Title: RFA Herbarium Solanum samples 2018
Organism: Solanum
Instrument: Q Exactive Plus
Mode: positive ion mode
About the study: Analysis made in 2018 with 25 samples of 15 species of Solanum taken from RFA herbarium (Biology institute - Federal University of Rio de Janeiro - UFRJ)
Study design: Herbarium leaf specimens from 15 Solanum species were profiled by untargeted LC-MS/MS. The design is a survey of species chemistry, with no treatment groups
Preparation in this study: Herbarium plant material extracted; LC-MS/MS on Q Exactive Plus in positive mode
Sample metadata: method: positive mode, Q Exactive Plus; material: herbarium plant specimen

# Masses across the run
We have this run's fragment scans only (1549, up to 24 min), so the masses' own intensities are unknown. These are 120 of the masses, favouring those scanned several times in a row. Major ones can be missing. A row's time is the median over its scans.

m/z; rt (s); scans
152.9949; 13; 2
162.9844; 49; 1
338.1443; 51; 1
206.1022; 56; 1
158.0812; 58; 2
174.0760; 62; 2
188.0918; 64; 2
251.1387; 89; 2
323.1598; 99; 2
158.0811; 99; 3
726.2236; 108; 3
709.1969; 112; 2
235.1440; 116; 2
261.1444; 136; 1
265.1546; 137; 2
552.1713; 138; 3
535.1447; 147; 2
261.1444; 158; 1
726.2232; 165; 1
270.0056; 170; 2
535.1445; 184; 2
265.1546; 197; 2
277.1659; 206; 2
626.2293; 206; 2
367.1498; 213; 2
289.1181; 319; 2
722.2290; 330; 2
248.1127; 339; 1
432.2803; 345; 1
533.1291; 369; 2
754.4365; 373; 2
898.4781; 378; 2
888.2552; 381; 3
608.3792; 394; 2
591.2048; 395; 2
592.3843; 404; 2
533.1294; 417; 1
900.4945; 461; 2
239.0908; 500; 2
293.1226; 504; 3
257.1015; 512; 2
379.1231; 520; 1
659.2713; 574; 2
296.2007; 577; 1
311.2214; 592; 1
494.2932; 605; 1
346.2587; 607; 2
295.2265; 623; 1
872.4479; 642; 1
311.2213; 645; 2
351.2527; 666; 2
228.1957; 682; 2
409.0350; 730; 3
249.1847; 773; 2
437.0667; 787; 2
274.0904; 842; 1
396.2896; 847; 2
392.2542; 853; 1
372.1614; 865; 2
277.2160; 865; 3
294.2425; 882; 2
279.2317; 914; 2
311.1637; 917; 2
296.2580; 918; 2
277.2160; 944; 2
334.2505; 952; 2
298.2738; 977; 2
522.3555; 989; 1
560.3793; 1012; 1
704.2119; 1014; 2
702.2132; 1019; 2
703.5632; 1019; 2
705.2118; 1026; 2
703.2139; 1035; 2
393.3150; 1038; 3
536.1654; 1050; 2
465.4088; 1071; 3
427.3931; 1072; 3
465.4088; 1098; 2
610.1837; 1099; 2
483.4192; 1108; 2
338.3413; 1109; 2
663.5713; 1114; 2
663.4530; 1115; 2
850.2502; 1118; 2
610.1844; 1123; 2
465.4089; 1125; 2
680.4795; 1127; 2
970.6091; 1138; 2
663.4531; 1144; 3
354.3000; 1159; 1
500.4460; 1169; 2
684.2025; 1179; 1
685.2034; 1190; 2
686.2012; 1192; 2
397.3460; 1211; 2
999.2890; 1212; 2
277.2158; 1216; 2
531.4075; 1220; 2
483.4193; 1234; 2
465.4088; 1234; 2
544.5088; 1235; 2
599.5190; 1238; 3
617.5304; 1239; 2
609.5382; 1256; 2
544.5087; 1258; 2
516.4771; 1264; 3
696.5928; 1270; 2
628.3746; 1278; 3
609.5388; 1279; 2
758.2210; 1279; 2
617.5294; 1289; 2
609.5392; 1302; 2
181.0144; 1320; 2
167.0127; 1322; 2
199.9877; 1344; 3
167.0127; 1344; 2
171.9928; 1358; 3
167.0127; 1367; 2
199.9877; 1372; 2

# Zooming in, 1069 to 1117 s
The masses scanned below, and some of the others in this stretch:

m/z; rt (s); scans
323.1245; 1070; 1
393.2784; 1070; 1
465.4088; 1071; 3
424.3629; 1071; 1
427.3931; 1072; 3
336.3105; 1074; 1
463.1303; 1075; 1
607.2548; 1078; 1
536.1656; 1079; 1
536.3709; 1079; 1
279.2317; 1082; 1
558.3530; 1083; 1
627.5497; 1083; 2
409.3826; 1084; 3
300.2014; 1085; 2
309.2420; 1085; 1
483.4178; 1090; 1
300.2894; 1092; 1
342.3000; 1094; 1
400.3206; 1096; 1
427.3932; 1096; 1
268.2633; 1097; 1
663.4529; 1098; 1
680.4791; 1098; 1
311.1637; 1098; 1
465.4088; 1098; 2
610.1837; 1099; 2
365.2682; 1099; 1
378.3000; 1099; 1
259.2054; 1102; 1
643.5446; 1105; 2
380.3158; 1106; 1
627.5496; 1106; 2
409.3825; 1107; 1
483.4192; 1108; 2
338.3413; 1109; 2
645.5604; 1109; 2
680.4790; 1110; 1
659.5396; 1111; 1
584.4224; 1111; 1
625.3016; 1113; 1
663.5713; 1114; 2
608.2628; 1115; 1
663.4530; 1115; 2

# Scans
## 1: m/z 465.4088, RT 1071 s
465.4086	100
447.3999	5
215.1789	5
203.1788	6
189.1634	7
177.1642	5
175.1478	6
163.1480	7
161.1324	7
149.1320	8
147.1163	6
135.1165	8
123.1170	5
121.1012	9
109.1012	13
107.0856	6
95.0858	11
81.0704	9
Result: Formula only (level 4): ion C33H53O+; adduct uncertain.
Assigned peaks:
465.4086 C33H53O+ precursor
215.1789 C16H23+
203.1788 C15H23+
189.1634 C14H21+
177.1642 C13H21+
175.1478 C13H19+
163.1480 C12H19+
161.1324 C12H17+
149.1320 C11H17+
147.1163 C11H15+
135.1165 C10H15+
123.1170 C9H15+
121.1012 C9H13+
109.1012 C8H13+
107.0856 C8H11+
95.0858 C7H11+
81.0704 C6H9+

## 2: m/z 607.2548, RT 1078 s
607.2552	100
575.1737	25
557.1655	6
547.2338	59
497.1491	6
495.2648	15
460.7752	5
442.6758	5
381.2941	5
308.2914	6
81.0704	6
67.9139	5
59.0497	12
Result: Ion C35H35N4O6+, likely [M+H]+ of C35H34N4O6; structure open. Confidence 0.84. Likely class: Tetrapyrroles and derivatives. This scan alone may not settle the call.
Assigned peaks:
607.2552 C35H35N4O6+ precursor
547.2338 C33H31N4O4+ (loss of C2H4O2)
497.1491 C32H21N2O4+
495.2648 C32H35N2O3+
81.0704 C6H9+
59.0497 C3H7O+
Possible structures for C35H34N4O6 [M+H]+ (probability):
C=Cc1c(C)c2cc3nc(cc4[nH]c(cc5nc(cc1[nH]2)C(C)=C5CCC(=O)O)c(C)c4C=CC(=O)O)C(CCC(=O)O)=C3C, p=0.36
not listed, p=0.64

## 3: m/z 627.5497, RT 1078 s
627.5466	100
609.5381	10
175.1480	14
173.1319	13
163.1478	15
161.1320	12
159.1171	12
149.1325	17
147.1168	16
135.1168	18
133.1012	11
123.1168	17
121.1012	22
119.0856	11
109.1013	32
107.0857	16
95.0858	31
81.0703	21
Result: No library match. Candidate ion formulas, none certain: C45H71O+, score 0.81. Assuming C45H71O+: fragments: 609.5381 C45H69+, 175.1480 C13H19+, 173.1319 C13H17+, 163.1478 C12H19+, 161.1320 C12H17+, 159.1171 C12H15+, 149.1325 C11H17+, 147.1168 C11H15+, 135.1168 C10H15+, 133.1012 C10H13+, 123.1168 C9H15+, 121.1012 C9H13+, 119.0856 C9H11+, 109.1013 C8H13+, 107.0857 C8H11+, 95.0858 C7H11+, 81.0703 C6H9+.

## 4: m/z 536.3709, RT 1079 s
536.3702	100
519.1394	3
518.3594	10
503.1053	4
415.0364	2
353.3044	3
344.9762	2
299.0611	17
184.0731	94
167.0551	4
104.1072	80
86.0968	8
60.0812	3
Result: Lipid: LPC 19:1 (C27H54NO7P, [M+H]+).
Assigned peaks:
536.3702 C27H55NO7P+ precursor
518.3594 C27H53NO6P+ (loss of H2O)
184.0731 C5H15NO4P+
104.1072 C5H14NO+
86.0968 C5H12N+

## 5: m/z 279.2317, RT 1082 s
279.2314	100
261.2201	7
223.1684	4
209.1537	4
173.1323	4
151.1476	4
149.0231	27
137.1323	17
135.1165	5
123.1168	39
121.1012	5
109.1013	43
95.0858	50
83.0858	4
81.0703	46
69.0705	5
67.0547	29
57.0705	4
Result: Ion formula C18H31O2+; adduct and structure open. Confidence 1.00. Likely class: Fatty Acyls.
Assigned peaks:
279.2314 C18H31O2+ precursor
223.1684 C14H23O2+ (loss of C4H8)
209.1537 C13H21O2+ (loss of C5H10)
151.1476 C11H19+
137.1323 C10H17+
135.1165 C10H15+
123.1168 C9H15+
121.1012 C9H13+
109.1013 C8H13+
95.0858 C7H11+
83.0858 C6H11+
81.0703 C6H9+
69.0705 C5H9+
67.0547 C5H7+
57.0705 C4H9+

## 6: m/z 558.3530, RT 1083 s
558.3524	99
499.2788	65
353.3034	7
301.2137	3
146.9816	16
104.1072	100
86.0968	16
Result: Elutes with scan 4, and together they fit one molecule, C27H54NO7P, as [M+H]+ there and [M+Na]+ here. A weak lead: LPC 19:1, C27H54NO7P, [M+Na]+. Confidence 0.51.
Assigned peaks:
558.3524 C27H54NNaO7P+ precursor
499.2788 C24H45NaO7P+ (loss of C3H9N)
353.3034 C20H42NaO3+
146.9816 C2H5NaO4P+
104.1072 C5H14NO+
86.0968 C5H12N+

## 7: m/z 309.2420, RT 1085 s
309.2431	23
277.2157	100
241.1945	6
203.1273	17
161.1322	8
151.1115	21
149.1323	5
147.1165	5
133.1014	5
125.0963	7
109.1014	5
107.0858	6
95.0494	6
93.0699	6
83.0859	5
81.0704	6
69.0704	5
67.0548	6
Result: Likely the lipid FA 18:3;O methyl ester (C19H32O3, [M+H]+). Confidence 0.74.
Assigned peaks:
309.2431 C19H33O3+ precursor
277.2157 C18H29O2+ (loss of CH4O)
241.1945 C18H25+
161.1322 C12H17+
151.1115 C10H15O+
149.1323 C11H17+
147.1165 C11H15+
133.1014 C10H13+
125.0963 C8H13O+
109.1014 C8H13+
107.0858 C8H11+
95.0494 C6H7O+
93.0699 C7H9+
83.0859 C6H11+
81.0704 C6H9+
69.0704 C5H9+
67.0548 C5H7+

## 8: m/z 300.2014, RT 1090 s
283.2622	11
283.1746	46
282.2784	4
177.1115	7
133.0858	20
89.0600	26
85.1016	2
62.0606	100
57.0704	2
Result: Ion formula C12H30NO7+; adduct and structure open. Confidence 0.98. Likely class: Organooxygen compounds.
Assigned peaks:
283.1746 C12H27O7+ (loss of NH3)
133.0858 C6H13O3+
89.0600 C4H9O2+

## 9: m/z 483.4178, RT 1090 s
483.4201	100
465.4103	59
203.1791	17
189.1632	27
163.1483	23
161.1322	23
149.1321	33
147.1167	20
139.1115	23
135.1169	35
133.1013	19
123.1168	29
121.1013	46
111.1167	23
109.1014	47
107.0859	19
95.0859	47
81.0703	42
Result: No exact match. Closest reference: Protopanaxadiol, CC(C)=CCCC(C)(O)C1CCC2(C)C1C(O)CC1C3(C)CCC(O)C(C)(C)C3CCC12C ([M+H-2H2O]+ 425.3778), shifted by +58.0419 (+C3H6O). Ion formula C33H55O2+. The scaffold is a hypothesis.
Assigned peaks:
483.4201 C33H55O2+ precursor
465.4103 C33H53O+ (loss of H2O)
203.1791 C15H23+
189.1632 C14H21+
163.1483 C12H19+
161.1322 C12H17+
149.1321 C11H17+
147.1167 C11H15+
139.1115 C9H15O+
135.1169 C10H15+
133.1013 C10H13+
123.1168 C9H15+
121.1013 C9H13+
109.1014 C8H13+
107.0859 C8H11+
95.0859 C7H11+
81.0703 C6H9+

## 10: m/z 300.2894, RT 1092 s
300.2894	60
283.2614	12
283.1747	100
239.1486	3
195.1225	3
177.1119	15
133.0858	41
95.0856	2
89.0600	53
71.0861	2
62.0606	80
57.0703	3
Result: Fragments are those of a N-acylethanolamine. Mass fits NAE 16:0, C18H37NO2, as [M+H]+.
Assigned peaks:
300.2894 C18H38NO2+ precursor
62.0606 C2H8NO+

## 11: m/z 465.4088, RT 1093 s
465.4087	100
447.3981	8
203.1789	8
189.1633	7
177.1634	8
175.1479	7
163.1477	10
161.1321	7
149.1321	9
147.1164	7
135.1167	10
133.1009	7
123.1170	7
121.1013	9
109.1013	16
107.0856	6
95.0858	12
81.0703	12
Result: Ion formula C33H53O+; adduct and structure open. This ion alone may not settle the call. Confidence 0.94.
Assigned peaks:
465.4087 C33H53O+ precursor
447.3981 C33H51+ (loss of H2O)
203.1789 C15H23+
189.1633 C14H21+
177.1634 C13H21+
175.1479 C13H19+
163.1477 C12H19+
161.1321 C12H17+
149.1321 C11H17+
147.1164 C11H15+
135.1167 C10H15+
133.1009 C10H13+
123.1170 C9H15+
121.1013 C9H13+
109.1013 C8H13+
107.0856 C8H11+
95.0858 C7H11+
81.0703 C6H9+

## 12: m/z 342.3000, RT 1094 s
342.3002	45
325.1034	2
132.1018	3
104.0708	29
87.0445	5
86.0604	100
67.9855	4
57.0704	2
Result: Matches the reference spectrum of GABA-C16:0. Formula C20H39NO3, ion [M+H]+, structure CCCCCCCCCCCCCCCC(=O)NCCCC(=O)O. The spectrum does not separate it from N-Stearoylglycine.
Assigned peaks:
342.3002 C20H40NO3+ precursor
104.0708 C4H10NO2+
87.0445 C4H7O2+
86.0604 C4H8NO+
57.0704 C4H9+

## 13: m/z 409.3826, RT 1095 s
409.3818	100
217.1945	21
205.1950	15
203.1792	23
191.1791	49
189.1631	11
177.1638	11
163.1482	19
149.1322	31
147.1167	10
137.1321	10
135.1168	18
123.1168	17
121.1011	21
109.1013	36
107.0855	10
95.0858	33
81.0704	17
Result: Ion formula C30H49+; adduct and structure open. Confidence 1.00.
Assigned peaks:
409.3818 C30H49+ precursor
217.1945 C16H25+
205.1950 C15H25+
203.1792 C15H23+
191.1791 C14H23+
189.1631 C14H21+
177.1638 C13H21+
163.1482 C12H19+
149.1322 C11H17+
147.1167 C11H15+
137.1321 C10H17+
135.1168 C10H15+
123.1168 C9H15+
121.1011 C9H13+
109.1013 C8H13+
107.0855 C8H11+
95.0858 C7H11+
81.0704 C6H9+

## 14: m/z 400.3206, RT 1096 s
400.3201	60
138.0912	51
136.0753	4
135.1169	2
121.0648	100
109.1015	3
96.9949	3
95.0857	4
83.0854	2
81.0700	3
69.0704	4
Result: Lipid FA 18:2 amide of tyramine (C26H41NO2, [M+H]+), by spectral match. The spectrum does not separate it from *NCc1cccc(OC)c1 with * = one 18:2 acyl chain. Class: N-acyl amide.
Assigned peaks:
400.3201 C26H42NO2+ precursor
138.0912 C8H12NO+
136.0753 C8H10NO+
135.1169 C10H15+
121.0648 C8H9O+
109.1015 C8H13+
95.0857 C7H11+
83.0854 C6H11+
81.0700 C6H9+

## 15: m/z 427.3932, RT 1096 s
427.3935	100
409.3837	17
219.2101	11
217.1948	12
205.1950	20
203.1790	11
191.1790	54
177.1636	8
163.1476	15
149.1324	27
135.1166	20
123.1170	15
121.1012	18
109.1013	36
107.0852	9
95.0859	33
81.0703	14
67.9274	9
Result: Ion C30H51O+, likely [M+H]+ of C30H50O; structure open. Confidence 0.93. Likely class: Prenol lipids.
Assigned peaks:
427.3935 C30H51O+ precursor
409.3837 C30H49+ (loss of H2O)
219.2101 C16H27+
217.1948 C16H25+
205.1950 C15H25+
203.1790 C15H23+
191.1790 C14H23+
177.1636 C13H21+
163.1476 C12H19+
149.1324 C11H17+
135.1166 C10H15+
123.1170 C9H15+
121.1012 C9H13+
109.1013 C8H13+
107.0852 C8H11+
95.0859 C7H11+
81.0703 C6H9+
Possible structures for C30H50O [M+H]+ (probability):
Friedelin, CC1C(=O)CCC2C1(C)CCC1C2(C)CCC2(C)C3CC(C)(C)CCC3(C)CCC12C, p=0.48
Germanicol, CC1(C)C=C2C3CCC4C5(C)CCC(O)C(C)(C)C5CCC4(C)C3(C)CCC2(C)CC1, p=0.08
CC1C(=O)CCC2C1(C)CCC1(C)C3(C)CCC4(C)CCC(C)(C)CC4C3CCC21C, p=0.05
CC1CC(C)(C)CC2C1CCC1(C)C3CCC4(C)C(C)C(=O)CCC4C3(C)CCC21C, p=0.03
not listed, p=0.36

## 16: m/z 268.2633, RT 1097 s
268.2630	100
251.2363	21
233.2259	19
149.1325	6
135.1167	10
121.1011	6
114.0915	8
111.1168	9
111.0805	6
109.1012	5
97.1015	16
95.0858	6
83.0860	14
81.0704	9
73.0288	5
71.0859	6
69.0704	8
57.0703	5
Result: Ion formula C17H34NO+; adduct and structure open. Confidence 0.98.
Assigned peaks:
268.2630 C17H34NO+ precursor
251.2363 C17H31O+ (loss of NH3)
233.2259 C17H29+ (loss of H2O + NH3)
135.1167 C10H15+
121.1011 C9H13+
114.0915 C6H12NO+
111.1168 C8H15+
111.0805 C7H11O+
109.1012 C8H13+
97.1015 C7H13+
95.0858 C7H11+
83.0860 C6H11+
81.0704 C6H9+
71.0859 C5H11+
69.0704 C5H9+
57.0703 C4H9+

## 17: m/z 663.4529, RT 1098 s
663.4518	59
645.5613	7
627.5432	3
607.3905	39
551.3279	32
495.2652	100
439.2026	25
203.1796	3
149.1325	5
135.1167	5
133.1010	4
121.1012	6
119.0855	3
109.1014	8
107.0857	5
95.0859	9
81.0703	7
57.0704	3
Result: Likely Tris(2,4-di-tert-butylphenyl)phosphate, CC(C)(C)c1ccc(OP(=O)(Oc2ccc(C(C)(C)C)cc2C(C)(C)C)Oc2ccc(C(C)(C)C)cc2C(C)(C)C)c(C(C)(C)C)c1 (C42H63O4P, [M+H]+). Confidence 0.75.
Assigned peaks:
663.4518 C42H64O4P+ precursor
607.3905 C38H56O4P+ (loss of C4H8)
551.3279 C34H48O4P+
495.2652 C30H40O4P+
439.2026 C26H32O4P+
149.1325 C11H17+
135.1167 C10H15+
133.1010 C10H13+
121.1012 C9H13+
109.1014 C8H13+
107.0857 C8H11+
95.0859 C7H11+
81.0703 C6H9+
Possible structures for C42H63O4P [M+H]+ (probability):
Tris(2,4-di-tert-butylphenyl)phosphate, CC(C)(C)c1ccc(OP(=O)(Oc2ccc(C(C)(C)C)cc2C(C)(C)C)Oc2ccc(C(C)(C)C)cc2C(C)(C)C)c(C(C)(C)C)c1, p=0.75
tris(3,5-ditert-butylphenyl) phosphate, CC(C)(C)c1cc(OP(=O)(Oc2cc(C(C)(C)C)cc(C(C)(C)C)c2)Oc2cc(C(C)(C)C)cc(C(C)(C)C)c2)cc(C(C)(C)C)c1, p=0.04
not listed, p=0.21

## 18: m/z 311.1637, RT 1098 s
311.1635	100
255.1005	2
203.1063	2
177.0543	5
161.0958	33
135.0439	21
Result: Putatively Avobenzone (C20H22O3, [M+H]+): COc1ccc(C(=O)CC(=O)c2ccc(C(C)(C)C)cc2)cc1. Class: Phenylpropanoids and polyketides / Linear 1,3-diarylpropanoids.
Assigned peaks:
311.1635 C20H23O3+ precursor
203.1063 C13H15O2+ from *C(=O)CC(=O)c1ccc(C(C)(C)C)cc1
177.0543 C10H9O3+ from *C(=O)CC(=O)c1ccc(OC)cc1
161.0958 C11H13O+ from *C(=O)c1ccc(C(C)(C)C)cc1
135.0439 C8H7O2+ methylenedioxybenzyl or methoxybenzoyl

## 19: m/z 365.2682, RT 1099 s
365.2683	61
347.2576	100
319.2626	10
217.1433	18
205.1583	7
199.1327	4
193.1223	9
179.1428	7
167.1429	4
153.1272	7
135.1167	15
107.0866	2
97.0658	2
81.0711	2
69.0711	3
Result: Ion C22H37O4+, likely [M+H]+ of C22H36O4; structure open. Confidence 0.96. Likely class: Fatty Acyls.
Assigned peaks:
365.2683 C22H37O4+ precursor
347.2576 C22H35O3+ (loss of H2O)
319.2626 C21H35O2+ (loss of CH2O2)
217.1433 C11H21O4+
205.1583 C14H21O+
193.1223 C12H17O2+
179.1428 C12H19O+
167.1429 C11H19O+
153.1272 C10H17O+
135.1167 C10H15+
Possible structures for C22H36O4 [M+H]+ (probability):
CCCCCc1oc(C(=O)CCCCCCCCCC(=O)O)c(C)c1C (in silico), p=0.19
not listed, p=0.81

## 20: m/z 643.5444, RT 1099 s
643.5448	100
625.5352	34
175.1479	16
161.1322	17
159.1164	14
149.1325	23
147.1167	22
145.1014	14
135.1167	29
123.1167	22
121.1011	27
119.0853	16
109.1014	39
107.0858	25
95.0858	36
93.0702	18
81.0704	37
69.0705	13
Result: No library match. No confident formula. Neutral losses: H2O to 625.5352. Small ions: 161.1322 C12H17+, 159.1164 C12H15+, 149.1325 C11H17+, 147.1167 C11H15+, 145.1014 C11H13+, 135.1167 C10H15+, 123.1167 C9H15+, 121.1011 C9H13+, 119.0853 C9H11+, 109.1014 C8H13+, 107.0858 C8H11+, 95.0858 C7H11+, 93.0702 C7H9+.

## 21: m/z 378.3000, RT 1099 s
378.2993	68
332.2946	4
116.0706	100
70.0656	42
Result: Ion formula C23H40NO3+; adduct and structure open. Confidence 1.00. Likely class: Carboxylic acids and derivatives.
Assigned peaks:
378.2993 C23H40NO3+ precursor
116.0706 C5H10NO2+
70.0656 C4H8N+

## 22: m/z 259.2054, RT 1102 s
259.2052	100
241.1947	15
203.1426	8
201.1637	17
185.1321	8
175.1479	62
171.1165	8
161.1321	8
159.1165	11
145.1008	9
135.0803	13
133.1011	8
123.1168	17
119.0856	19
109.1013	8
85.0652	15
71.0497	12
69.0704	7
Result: Ion formula C18H27O+; adduct and structure open. Confidence 1.00. Likely class: Prenol lipids.
Assigned peaks:
259.2052 C18H27O+ precursor
241.1947 C18H25+ (loss of H2O)
203.1426 C14H19O+ (loss of C4H8)
201.1637 C15H21+ (loss of C3H6O)
185.1321 C14H17+ (loss of C4H10O)
175.1479 C13H19+ (loss of C5H8O)
171.1165 C13H15+ (loss of C5H12O)
161.1321 C12H17+ (loss of C6H10O)
159.1165 C12H15+
145.1008 C11H13+
135.0803 C9H11O+
133.1011 C10H13+
123.1168 C9H15+
119.0856 C9H11+
109.1013 C8H13+
85.0652 C5H9O+
71.0497 C4H7O+
69.0704 C5H9+

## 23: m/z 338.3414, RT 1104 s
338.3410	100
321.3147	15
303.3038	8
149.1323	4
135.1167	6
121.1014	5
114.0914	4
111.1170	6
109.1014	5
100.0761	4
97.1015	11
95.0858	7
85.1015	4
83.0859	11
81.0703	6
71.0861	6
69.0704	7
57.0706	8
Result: Ion C22H44NO+, likely [M+H]+ of C22H43NO; structure open. Confidence 0.96. Likely class: Fatty Acyls.
Assigned peaks:
338.3410 C22H44NO+ precursor
321.3147 C22H41O+ (loss of NH3)
303.3038 C22H39+ (loss of H2O + NH3)
149.1323 C11H17+
135.1167 C10H15+
121.1014 C9H13+
114.0914 C6H12NO+
111.1170 C8H15+
109.1014 C8H13+
100.0761 C5H10NO+
97.1015 C7H13+
95.0858 C7H11+
85.1015 C6H13+
83.0859 C6H11+
81.0703 C6H9+
71.0861 C5H11+
69.0704 C5H9+
57.0706 C4H9+

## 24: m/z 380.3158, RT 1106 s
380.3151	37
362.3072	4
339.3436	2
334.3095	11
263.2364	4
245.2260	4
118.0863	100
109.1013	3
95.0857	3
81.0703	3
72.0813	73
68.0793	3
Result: Ion C23H42NO3+, likely [M+H]+ of C23H41NO3; structure open. Confidence 0.96. Likely class: Carboxylic acids and derivatives.
Assigned peaks:
380.3151 C23H42NO3+ precursor
334.3095 C22H40NO+ (loss of CH2O2)
118.0863 C5H12NO2+
72.0813 C4H10N+

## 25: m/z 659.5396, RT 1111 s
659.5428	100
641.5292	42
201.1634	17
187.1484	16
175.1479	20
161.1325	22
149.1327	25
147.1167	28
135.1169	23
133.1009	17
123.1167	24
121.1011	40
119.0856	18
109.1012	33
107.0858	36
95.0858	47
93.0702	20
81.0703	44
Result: Precursor ion composition C45H71O3+; no structure assigned.
Assigned peaks:
659.5428 C45H71O3+ precursor
641.5292 C45H69O2+ (loss of H2O)
201.1634 C15H21+
187.1484 C14H19+
175.1479 C13H19+
161.1325 C12H17+
149.1327 C11H17+
147.1167 C11H15+
135.1169 C10H15+
133.1009 C10H13+
123.1167 C9H15+
121.1011 C9H13+
119.0856 C9H11+
109.1012 C8H13+
107.0858 C8H11+
95.0858 C7H11+
93.0702 C7H9+
81.0703 C6H9+

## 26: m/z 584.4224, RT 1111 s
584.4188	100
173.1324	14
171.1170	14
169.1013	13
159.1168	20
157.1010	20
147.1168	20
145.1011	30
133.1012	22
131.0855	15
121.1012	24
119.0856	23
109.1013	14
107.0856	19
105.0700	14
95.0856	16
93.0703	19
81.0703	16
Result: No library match. Candidate ion formulas, none certain: C36H59NO3P+, score 0.15. Small ions: 173.1324 C13H17+, 171.1170 C13H15+, 169.1013 C13H13+, 159.1168 C12H15+, 157.1010 C12H13+, 147.1168 C11H15+, 145.1011 C11H13+, 133.1012 C10H13+, 131.0855 C10H11+, 121.1012 C9H13+, 119.0856 C9H11+, 109.1013 C8H13+, 107.0856 C8H11+, 105.0700 C8H9+, 95.0856 C7H11+, 93.0703 C7H9+, 81.0703 C6H9+.

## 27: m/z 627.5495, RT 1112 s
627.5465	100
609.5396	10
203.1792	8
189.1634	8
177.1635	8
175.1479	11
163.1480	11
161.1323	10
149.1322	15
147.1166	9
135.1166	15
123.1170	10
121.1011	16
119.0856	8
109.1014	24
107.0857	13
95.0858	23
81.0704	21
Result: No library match. No confident formula. Neutral losses: H2O to 609.5396. Small ions: 163.1480 C12H19+, 161.1323 C12H17+, 149.1322 C11H17+, 147.1166 C11H15+, 135.1166 C10H15+, 123.1170 C9H15+, 121.1011 C9H13+, 119.0856 C9H11+, 109.1014 C8H13+, 107.0857 C8H11+, 95.0858 C7H11+.

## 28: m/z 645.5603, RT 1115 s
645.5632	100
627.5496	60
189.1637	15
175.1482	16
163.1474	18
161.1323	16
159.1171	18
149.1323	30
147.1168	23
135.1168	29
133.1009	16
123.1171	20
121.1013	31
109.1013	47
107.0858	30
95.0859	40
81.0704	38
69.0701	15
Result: Formula only (level 4): ion C45H73O2+; adduct uncertain.
Assigned peaks:
645.5632 C45H73O2+ precursor
627.5496 C45H71O+ (loss of H2O)
189.1637 C14H21+
175.1482 C13H19+
163.1474 C12H19+
161.1323 C12H17+
159.1171 C12H15+
149.1323 C11H17+
147.1168 C11H15+
135.1168 C10H15+
133.1009 C10H13+
123.1171 C9H15+
121.1013 C9H13+
109.1013 C8H13+
107.0858 C8H11+
95.0859 C7H11+
81.0704 C6H9+
69.0701 C5H9+

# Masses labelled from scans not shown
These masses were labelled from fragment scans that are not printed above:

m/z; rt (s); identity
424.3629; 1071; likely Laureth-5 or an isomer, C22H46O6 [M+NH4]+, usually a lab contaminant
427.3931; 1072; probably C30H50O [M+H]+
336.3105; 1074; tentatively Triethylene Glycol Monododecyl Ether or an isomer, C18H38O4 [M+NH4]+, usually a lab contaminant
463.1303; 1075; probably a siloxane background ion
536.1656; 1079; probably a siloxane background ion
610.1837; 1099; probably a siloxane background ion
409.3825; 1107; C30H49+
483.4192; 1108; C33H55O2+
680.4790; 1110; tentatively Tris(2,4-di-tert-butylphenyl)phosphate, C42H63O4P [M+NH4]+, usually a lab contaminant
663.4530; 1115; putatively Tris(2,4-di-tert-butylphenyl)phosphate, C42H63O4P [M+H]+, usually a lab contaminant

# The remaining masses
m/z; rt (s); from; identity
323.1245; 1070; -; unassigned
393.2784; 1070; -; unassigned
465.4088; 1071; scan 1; C33H53O+
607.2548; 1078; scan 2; probably C35H34N4O6 [M+H]+
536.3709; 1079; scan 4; LPC 19:1, C27H54NO7P [M+H]+
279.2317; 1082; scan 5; C18H31O2+
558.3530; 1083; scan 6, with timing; probably [M+Na]+ of the molecule that gives 536.3709 (LPC 19:1)
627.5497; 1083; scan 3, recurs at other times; unassigned (perhaps background, or a peak's tail)
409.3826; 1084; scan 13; C30H49+
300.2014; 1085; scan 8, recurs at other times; C12H30NO7+ (perhaps background, or a peak's tail)
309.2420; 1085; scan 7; likely FA 18:3;O methyl ester, C19H32O3 [M+H]+
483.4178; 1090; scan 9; C33H55O2+
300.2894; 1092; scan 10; NAE 16:0, C18H37NO2 [M+H]+
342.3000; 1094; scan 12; putatively GABA-C16:0 or an isomer, C20H39NO3 [M+H]+
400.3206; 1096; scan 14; putatively FA 18:2 amide of tyramine or an isomer, C26H41NO2 [M+H]+
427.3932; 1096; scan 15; probably C30H50O [M+H]+
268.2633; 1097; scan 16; C17H34NO+
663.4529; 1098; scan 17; likely Tris(2,4-di-tert-butylphenyl)phosphate, C42H63O4P [M+H]+, usually a lab contaminant
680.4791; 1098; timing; probably [M+NH4]+ of the molecule that gives 663.4529 (likely Tris(2,4-di-tert-butylphenyl)phosphate), usually a lab contaminant
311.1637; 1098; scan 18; putatively Avobenzone, C20H22O3 [M+H]+
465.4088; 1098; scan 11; probably C33H53O+
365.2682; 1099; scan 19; probably C22H36O4 [M+H]+
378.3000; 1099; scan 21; C23H40NO3+
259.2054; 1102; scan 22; C18H27O+
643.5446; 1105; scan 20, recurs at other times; unassigned (perhaps background, or a peak's tail)
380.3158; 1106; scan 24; probably C23H41NO3 [M+H]+
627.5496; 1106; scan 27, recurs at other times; unassigned (perhaps background, or a peak's tail)
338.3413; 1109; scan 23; probably C22H43NO [M+H]+
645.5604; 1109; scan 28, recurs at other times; C45H73O2+ (perhaps background, or a peak's tail)
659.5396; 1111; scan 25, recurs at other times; C45H71O3+ (perhaps background, or a peak's tail)
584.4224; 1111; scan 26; unassigned
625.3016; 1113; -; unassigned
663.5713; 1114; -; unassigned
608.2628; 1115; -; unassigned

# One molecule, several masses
- At 1079 s, 2 masses probably come from one molecule, LPC 19:1 (C27H54NO7P): 536.3709 [M+H]+ and 558.3530 [M+Na]+.
- At 1098 s, 2 masses probably come from one molecule, likely Tris(2,4-di-tert-butylphenyl)phosphate (C42H63O4P), usually a lab contaminant: 663.4529 [M+H]+ and 680.4791 [M+NH4]+.